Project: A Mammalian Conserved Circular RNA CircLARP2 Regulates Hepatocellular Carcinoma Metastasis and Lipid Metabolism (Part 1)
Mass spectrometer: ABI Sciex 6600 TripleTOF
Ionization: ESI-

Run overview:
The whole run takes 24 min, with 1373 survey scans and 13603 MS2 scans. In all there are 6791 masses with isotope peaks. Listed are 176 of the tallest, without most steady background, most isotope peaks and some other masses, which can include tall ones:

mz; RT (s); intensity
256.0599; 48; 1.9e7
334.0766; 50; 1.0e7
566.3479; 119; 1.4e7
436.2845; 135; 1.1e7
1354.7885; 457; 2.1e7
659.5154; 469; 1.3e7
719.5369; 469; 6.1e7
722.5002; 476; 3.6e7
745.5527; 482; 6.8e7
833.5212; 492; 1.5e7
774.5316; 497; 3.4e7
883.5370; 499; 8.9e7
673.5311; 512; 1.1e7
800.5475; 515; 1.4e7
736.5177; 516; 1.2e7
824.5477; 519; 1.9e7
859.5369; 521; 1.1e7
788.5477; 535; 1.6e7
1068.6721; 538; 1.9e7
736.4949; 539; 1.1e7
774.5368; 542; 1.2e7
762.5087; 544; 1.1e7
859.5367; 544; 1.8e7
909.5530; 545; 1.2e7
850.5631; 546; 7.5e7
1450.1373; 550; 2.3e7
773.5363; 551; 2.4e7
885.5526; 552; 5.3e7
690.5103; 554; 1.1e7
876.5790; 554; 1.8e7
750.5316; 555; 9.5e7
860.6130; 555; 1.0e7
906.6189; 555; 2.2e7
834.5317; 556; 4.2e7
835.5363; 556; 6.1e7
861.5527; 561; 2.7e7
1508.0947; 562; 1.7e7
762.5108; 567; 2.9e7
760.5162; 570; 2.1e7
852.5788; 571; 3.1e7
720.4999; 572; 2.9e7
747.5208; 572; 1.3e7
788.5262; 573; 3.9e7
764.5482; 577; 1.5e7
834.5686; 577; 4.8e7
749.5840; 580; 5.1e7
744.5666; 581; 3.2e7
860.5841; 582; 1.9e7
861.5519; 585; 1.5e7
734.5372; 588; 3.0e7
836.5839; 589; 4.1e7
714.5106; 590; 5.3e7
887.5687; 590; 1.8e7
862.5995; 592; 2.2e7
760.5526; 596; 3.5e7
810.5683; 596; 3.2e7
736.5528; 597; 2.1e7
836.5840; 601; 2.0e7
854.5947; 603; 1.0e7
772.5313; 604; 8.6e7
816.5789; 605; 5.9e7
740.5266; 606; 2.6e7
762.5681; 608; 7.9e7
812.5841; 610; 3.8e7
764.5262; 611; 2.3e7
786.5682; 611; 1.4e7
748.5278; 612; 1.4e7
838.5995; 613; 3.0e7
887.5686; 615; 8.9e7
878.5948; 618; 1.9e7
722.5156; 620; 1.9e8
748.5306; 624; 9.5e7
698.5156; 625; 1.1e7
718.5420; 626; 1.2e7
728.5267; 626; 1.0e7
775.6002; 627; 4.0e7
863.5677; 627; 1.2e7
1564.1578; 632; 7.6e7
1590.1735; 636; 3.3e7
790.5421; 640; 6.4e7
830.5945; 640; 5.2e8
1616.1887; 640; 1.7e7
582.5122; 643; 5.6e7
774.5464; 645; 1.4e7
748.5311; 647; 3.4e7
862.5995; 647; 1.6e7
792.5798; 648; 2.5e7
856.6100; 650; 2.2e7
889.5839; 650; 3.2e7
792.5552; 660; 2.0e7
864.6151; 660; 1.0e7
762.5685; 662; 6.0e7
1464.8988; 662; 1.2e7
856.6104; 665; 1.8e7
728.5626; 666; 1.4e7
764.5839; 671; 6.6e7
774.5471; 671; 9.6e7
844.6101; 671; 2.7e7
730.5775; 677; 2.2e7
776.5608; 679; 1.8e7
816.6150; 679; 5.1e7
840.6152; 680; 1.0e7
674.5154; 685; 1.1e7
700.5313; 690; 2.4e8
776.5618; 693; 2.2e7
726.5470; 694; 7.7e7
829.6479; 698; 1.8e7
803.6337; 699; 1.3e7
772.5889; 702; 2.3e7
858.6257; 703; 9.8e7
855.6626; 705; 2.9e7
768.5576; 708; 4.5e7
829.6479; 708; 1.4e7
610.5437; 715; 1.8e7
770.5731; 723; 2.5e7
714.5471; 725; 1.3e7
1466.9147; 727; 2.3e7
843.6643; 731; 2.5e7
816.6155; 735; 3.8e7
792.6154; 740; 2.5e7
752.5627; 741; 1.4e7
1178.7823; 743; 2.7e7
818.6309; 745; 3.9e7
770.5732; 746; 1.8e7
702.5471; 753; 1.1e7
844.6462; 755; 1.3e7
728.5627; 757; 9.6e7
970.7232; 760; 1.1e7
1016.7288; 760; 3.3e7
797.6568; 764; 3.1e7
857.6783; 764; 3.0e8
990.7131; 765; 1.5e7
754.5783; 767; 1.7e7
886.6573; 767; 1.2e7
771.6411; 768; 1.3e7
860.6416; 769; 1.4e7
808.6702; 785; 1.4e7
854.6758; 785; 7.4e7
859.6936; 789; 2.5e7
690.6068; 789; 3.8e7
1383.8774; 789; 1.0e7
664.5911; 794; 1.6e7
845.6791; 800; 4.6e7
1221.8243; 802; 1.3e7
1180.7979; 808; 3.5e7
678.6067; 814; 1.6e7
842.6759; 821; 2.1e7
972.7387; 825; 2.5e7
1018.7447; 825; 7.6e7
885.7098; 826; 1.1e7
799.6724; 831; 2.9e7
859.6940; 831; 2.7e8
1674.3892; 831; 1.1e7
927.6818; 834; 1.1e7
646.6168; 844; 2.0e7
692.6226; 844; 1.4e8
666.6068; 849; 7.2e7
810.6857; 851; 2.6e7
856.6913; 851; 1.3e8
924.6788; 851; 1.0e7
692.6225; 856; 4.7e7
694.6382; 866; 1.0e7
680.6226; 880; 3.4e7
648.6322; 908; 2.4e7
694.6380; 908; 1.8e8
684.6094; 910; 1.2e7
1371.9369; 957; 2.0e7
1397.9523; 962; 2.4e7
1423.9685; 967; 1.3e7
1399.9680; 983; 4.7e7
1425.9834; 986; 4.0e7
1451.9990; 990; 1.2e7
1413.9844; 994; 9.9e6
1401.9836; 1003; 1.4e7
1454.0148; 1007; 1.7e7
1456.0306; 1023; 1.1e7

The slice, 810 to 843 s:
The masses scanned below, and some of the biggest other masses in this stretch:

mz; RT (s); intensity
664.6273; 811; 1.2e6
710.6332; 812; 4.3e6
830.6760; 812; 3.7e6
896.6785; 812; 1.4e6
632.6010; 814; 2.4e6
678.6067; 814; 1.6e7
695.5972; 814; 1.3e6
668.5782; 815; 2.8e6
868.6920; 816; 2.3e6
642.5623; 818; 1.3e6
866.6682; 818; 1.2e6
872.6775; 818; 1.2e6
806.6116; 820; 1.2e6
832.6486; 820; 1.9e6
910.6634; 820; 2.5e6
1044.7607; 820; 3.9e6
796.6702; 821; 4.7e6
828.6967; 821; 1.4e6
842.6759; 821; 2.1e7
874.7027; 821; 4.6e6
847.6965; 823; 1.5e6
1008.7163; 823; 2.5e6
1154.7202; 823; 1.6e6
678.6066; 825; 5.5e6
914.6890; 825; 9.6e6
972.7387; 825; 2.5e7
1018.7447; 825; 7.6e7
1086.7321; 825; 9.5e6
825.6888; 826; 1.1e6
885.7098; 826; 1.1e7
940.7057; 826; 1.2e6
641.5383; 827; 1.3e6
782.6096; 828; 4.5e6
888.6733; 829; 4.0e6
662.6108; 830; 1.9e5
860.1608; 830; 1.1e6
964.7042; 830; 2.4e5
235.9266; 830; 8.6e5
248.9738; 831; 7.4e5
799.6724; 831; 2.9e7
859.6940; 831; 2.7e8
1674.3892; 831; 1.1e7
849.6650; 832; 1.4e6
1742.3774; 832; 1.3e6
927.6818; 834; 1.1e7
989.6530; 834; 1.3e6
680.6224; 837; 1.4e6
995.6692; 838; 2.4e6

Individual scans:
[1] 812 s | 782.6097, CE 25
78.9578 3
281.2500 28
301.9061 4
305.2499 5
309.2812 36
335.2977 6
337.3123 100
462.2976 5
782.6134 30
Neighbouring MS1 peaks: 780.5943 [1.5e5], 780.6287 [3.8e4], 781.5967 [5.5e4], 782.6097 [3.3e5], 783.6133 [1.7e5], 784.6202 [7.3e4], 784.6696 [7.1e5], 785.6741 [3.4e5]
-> Ion C45H85NO7P-, likely [M-H]- of C45H86NO7P; structure open. Class: Glycerophospholipids.
Peak assignments: 281.2500: C18H33O2-; 305.2499: C20H33O2-; 309.2812: C20H37O2-; 337.3123: C22H41O2-; 782.6134: precursor

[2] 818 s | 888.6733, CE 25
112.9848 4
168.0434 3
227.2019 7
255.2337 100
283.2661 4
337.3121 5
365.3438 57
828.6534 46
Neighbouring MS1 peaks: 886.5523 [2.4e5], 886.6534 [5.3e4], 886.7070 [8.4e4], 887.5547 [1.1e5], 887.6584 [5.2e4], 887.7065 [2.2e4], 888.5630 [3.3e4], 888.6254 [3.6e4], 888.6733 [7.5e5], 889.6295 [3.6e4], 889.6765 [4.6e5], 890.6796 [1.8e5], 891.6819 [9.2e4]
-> Level 3: PC 16:0_24:1 | C48H94NO8P | [M+HCOO]-.
Peak assignments: 227.2019: C14H27O2-; 255.2337: C16H31O2-; 337.3121: C22H41O2-; 365.3438: C24H45O2-; 828.6534: C47H91NO8P- (C2H4O2 lost)

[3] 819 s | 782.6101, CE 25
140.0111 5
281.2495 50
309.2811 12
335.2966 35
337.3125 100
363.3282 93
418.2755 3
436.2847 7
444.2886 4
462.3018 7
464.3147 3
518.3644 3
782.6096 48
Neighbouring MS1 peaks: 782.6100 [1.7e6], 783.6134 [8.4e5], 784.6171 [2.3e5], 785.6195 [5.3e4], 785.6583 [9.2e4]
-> Composition C45H85NO7P-; not identified further. Class: Glycerophospholipids.
Peak assignments: 281.2495: C18H33O2-; 309.2811: C20H37O2-; 335.2966: C22H39O2-; 337.3125: C22H41O2-; 363.3282: C24H43O2-; 436.2847: C21H43NO6P-; 782.6096: precursor

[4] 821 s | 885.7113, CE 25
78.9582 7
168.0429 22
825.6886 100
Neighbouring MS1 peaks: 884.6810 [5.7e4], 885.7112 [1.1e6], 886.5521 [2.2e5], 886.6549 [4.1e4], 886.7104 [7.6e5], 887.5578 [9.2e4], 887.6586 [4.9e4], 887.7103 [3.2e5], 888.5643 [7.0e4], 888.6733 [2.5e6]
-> [M+HCOO]- of SM 44:2;O2, C49H97N2O6P.
Peak assignments: 168.0429: C4H11NO4P-; 825.6886: C48H94N2O6P- (C2H4O2 lost)

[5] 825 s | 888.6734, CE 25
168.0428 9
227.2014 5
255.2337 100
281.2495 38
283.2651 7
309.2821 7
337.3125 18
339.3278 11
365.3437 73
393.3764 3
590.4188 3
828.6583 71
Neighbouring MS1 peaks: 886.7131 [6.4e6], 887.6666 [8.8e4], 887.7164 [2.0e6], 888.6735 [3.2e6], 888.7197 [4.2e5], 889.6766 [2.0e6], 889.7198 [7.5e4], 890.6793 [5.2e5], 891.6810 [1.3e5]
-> Composition C49H95NO10P-; not identified further. Class: Glycerophospholipids.
Peak assignments: 168.0428: C4H11NO4P-; 227.2014: C14H27O2-; 255.2337: C16H31O2-; 281.2495: C18H33O2-; 283.2651: C18H35O2-; 337.3125: C22H41O2-; 339.3278: C22H43O2-; 365.3437: C24H45O2-

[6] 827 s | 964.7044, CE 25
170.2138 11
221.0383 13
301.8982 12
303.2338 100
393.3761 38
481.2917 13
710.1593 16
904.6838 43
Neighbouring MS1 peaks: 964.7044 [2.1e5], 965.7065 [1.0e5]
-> Level 3: PC 20:4_26:1 | C54H98NO8P | [M+HCOO]-.
Peak assignments: 221.0383: C11H10O3P-; 303.2338: C20H31O2-; 481.2917: C37H37-; 904.6838: C53H95NO8P- (C2H4O2 lost)

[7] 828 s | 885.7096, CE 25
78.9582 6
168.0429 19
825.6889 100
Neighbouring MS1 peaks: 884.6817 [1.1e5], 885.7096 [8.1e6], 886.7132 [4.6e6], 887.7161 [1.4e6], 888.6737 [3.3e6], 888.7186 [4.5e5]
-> [M+HCOO]- of SM 44:2;O2, C49H97N2O6P (rule-based lipid annotation).
Peak assignments: 168.0429: C4H11NO4P-; 825.6889: C48H94N2O6P- (C2H4O2 lost)

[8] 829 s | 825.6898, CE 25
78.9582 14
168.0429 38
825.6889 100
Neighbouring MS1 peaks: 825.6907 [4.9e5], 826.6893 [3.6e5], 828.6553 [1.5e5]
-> Comes out with scan 4, which has this ion among its fragments, so it may be a piece formed before the scan. Going by this scan only: Ion C48H94N2O6P-, likely [M-H]- of C48H95N2O6P; structure open. This scan alone may not settle the call.
Peak assignments: 168.0429: C4H11NO4P-; 825.6889: precursor

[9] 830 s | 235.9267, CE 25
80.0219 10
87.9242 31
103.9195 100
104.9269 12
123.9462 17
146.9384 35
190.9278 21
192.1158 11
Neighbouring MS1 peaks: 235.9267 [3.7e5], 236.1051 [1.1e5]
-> Reads as inorganic or metal-containing ion.

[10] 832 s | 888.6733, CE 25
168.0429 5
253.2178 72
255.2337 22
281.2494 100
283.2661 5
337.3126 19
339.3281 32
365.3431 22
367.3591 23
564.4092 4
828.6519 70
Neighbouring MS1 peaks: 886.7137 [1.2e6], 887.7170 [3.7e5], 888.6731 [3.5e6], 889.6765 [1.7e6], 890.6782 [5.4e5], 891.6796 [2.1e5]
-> Level 3: PC 40:1 | C48H94NO8P | [M+HCOO]-.
Peak assignments: 168.0429: C4H11NO4P-; 253.2178: C16H29O2-; 255.2337: C16H31O2-; 281.2494: C18H33O2-; 283.2661: C18H35O2-; 337.3126: C22H41O2-; 339.3281: C22H43O2-; 365.3431: C24H45O2-; 367.3591: C24H47O2-; 828.6519: C47H91NO8P- (C2H4O2 lost)

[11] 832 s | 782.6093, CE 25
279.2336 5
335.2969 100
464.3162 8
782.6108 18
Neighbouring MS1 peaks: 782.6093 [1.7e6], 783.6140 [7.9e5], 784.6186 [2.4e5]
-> Ion C45H85NO7P-, likely [M-H]- of C45H86NO7P; structure open.
Peak assignments: 279.2336: C18H31O2-; 335.2969: C22H39O2-; 464.3162: C23H47NO6P-; 782.6108: precursor

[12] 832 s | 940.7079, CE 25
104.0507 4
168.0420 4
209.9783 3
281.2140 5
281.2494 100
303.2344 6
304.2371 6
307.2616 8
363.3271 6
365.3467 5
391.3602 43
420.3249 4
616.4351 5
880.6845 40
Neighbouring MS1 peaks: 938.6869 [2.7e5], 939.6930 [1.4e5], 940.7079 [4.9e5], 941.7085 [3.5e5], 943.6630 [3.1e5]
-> The fragments point to phosphatidylcholine: PC 18:1_26:2, C52H98NO8P, [M+HCOO]-.
Peak assignments: 104.0507: C7H6N-; 281.2140: C17H29O3-; 281.2494: C18H33O2-; 303.2344: C20H31O2-; 363.3271: C24H43O2-; 391.3602: C26H47O2-; 616.4351: C33H63NO7P-; 880.6845: C51H95NO8P- (C2H4O2 lost)

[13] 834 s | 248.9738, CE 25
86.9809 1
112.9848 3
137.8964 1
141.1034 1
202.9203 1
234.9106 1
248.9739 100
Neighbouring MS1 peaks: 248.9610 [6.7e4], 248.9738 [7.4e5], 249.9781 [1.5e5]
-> Reads as inorganic or metal-containing ion.

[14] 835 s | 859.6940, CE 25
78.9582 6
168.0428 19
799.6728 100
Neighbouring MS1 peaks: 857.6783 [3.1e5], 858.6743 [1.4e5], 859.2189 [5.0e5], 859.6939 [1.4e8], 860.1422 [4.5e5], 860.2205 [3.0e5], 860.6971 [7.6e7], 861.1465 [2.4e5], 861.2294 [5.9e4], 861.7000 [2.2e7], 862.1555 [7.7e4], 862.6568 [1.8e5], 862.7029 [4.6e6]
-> Ion C48H96N2O8P-, likely [M+HCOO]- of C47H95N2O6P; structure open.
Peak assignments: 168.0428: C4H11NO4P-; 799.6728: C46H92N2O6P- (C2H4O2 lost)

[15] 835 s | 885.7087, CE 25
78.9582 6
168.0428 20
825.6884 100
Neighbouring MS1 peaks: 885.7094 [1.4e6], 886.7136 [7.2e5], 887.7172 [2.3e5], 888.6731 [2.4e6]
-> sphingomyelin; SM 44:2;O2; C49H97N2O6P; [M+HCOO]-.
Peak assignments: 168.0428: C4H11NO4P-; 825.6884: C48H94N2O6P- (C2H4O2 lost)

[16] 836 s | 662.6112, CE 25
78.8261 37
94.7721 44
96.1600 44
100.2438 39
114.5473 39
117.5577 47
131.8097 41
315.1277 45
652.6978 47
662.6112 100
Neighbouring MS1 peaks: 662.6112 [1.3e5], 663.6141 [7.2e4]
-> Best ion formula, uncertain: C42H80NO4-. This scan alone may not settle the call. Some main peaks are unassigned, so the spectrum may be mixed.

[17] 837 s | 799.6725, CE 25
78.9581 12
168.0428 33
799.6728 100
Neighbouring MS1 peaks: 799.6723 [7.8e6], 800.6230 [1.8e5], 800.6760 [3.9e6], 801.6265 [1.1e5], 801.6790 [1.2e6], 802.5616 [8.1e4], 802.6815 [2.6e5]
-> Elutes with scan 14, which has this ion among its fragments, so it may be a piece formed before the scan. Without that clue: Ion C46H92N2O6P-, likely [M-H]- of C46H93N2O6P; structure open.
Peak assignments: 168.0428: C4H11NO4P-; 799.6728: precursor

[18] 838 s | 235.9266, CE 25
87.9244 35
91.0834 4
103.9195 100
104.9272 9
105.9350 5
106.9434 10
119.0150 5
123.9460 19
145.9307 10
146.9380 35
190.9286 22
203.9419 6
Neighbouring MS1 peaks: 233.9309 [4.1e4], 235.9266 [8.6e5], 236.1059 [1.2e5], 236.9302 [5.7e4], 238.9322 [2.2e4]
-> Reads as inorganic or metal-containing ion.

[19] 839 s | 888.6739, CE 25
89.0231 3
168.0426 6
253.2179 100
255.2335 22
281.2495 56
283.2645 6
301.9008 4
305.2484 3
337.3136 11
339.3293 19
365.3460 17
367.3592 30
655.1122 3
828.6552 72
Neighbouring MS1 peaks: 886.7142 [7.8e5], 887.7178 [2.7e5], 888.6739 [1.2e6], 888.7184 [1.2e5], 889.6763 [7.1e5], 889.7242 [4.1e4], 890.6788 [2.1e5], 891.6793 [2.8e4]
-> Fragments are those of a phosphatidylcholine. Mass fits PC 40:1, C48H94NO8P, as [M+HCOO]-.
Peak assignments: 253.2179: C16H29O2-; 255.2335: C16H31O2-; 281.2495: C18H33O2-; 283.2645: C18H35O2-; 367.3592: C24H47O2-

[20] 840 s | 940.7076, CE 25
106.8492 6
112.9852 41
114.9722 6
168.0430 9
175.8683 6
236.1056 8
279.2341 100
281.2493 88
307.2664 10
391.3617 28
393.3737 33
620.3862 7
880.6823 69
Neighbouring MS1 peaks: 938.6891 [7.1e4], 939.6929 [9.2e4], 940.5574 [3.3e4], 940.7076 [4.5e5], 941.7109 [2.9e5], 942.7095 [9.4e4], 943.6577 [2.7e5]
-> Fragments are those of a phosphatidylcholine. Mass fits PC 18:2_26:1, C52H98NO8P, as [M+HCOO]-. Chain lengths come from the fragments; sn-positions and double-bond positions are open.
Peak assignments: 168.0430: C4H11NO4P-; 236.1056: C9H19NO4P-; 279.2341: C18H31O2-; 281.2493: C18H33O2-; 880.6823: C51H95NO8P- (C2H4O2 lost)

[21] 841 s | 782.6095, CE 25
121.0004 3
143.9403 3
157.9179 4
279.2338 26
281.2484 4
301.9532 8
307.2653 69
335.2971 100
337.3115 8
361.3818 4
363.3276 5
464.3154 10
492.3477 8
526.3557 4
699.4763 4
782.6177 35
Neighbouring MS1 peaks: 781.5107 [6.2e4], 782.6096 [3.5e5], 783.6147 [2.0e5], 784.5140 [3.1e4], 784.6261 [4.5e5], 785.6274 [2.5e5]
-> Ion C45H85NO7P-, likely [M-H]- of C45H86NO7P; structure open. Class: Glycerophospholipids.
Peak assignments: 279.2338: C18H31O2-; 307.2653: C20H35O2-; 335.2971: C22H39O2-; 337.3115: C22H41O2-; 363.3276: C24H43O2-; 464.3154: C23H47NO6P-; 492.3477: C25H51NO6P-; 782.6177: precursor

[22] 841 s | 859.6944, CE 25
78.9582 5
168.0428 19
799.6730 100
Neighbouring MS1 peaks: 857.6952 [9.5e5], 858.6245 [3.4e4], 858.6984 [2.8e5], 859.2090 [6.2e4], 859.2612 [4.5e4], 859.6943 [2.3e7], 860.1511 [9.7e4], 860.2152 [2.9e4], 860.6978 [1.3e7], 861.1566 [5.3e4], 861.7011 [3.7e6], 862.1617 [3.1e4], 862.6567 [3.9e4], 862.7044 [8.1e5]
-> Ion C48H96N2O8P-, likely [M+HCOO]- of C47H95N2O6P; structure open.
Peak assignments: 168.0428: C4H11NO4P-; 799.6730: C46H92N2O6P- (C2H4O2 lost)

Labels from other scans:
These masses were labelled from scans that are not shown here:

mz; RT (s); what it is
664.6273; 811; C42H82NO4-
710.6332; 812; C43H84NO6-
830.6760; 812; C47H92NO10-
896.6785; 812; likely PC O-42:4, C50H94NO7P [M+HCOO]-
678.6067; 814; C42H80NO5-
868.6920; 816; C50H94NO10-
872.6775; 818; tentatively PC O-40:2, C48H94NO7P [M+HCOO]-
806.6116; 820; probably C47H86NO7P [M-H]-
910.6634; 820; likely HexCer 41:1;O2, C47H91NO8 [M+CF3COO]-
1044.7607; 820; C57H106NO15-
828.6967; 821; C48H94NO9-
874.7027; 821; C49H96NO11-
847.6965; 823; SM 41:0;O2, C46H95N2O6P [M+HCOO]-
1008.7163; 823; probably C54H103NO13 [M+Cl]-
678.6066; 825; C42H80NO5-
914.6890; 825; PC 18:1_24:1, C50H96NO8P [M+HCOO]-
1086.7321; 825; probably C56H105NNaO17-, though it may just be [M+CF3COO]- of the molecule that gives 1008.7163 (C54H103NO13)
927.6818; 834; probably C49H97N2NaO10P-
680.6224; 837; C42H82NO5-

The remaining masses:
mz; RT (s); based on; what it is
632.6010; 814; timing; probably [M-H]- of the molecule that gives 678.6067 (C41H79NO3)
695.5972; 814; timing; probably [M+NO3]- of the molecule that gives 678.6067 (C41H79NO3)
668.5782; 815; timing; probably [M+Cl]- of the molecule that gives 678.6067 (C41H79NO3)
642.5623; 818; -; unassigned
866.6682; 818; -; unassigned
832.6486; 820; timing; probably [M+Cl]- of the molecule that gives 910.6634 (likely HexCer 41:1;O2)
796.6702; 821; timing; probably [M-H]- of the molecule that gives 910.6634 (likely HexCer 41:1;O2)
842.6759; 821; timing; probably [M+HCOO]- of the molecule that gives 910.6634 (likely HexCer 41:1;O2)
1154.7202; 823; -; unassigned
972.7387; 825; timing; probably [M-H]- of the molecule that gives 1008.7163 (C54H103NO13)
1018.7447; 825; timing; probably [M+HCOO]- of the molecule that gives 1008.7163 (C54H103NO13)
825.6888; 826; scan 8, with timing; C48H94N2O6P-, probably an in-source fragment of the molecule that gives 885.7098 (SM 44:2;O2)
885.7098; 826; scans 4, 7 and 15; SM 44:2;O2, C49H97N2O6P [M+HCOO]-
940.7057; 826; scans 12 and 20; PC 18:1_26:2, C52H98NO8P [M+HCOO]-
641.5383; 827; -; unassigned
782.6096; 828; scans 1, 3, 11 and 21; probably C45H86NO7P [M-H]-
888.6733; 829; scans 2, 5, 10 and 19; PC 16:0_24:1, C48H94NO8P [M+HCOO]-
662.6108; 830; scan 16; tentatively C42H80NO4- (the spectrum may be mixed)
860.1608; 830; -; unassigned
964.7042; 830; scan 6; PC 20:4_26:1, C54H98NO8P [M+HCOO]-
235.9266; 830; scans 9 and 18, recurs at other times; probably an inorganic or metal-containing ion (perhaps background, or a peak's tail)
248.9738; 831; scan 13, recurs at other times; probably an inorganic or metal-containing ion (perhaps background, or a peak's tail)
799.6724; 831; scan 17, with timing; C46H92N2O6P-, probably an in-source fragment of the molecule that gives 859.6940 (C47H95N2O6P)
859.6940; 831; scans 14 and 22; probably C47H95N2O6P [M+HCOO]-
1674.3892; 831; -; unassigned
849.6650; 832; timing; probably [M+Cl]- of the molecule that gives 859.6940 (C47H95N2O6P)
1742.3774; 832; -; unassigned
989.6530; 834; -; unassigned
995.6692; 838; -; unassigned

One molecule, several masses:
- At 814 s, 4 masses probably come from one molecule, C41H79NO3: 678.6067 [M+HCOO]-, 632.6010 [M-H]-, 668.5782 [M+Cl]- and 695.5972 [M+NO3]-.
- At 820 s, 4 masses probably come from one molecule, likely HexCer 41:1;O2 (C47H91NO8): 910.6634 [M+CF3COO]-, 796.6702 [M-H]-, 842.6759 [M+HCOO]- and 832.6486 [M+Cl]-.
- At 823 s, 3 masses probably come from one molecule, C54H103NO13: 1008.7163 [M+Cl]-, 972.7387 [M-H]- and 1018.7447 [M+HCOO]-.
- At 826 s, 2 masses probably come from one molecule, SM 44:2;O2 (C49H97N2O6P): 885.7098 [M+HCOO]- and 825.6888 fragment.
- At 831 s, 3 masses probably come from one molecule, C47H95N2O6P: 859.6940 [M+HCOO]-, 849.6650 [M+Cl]- and 799.6724 fragment.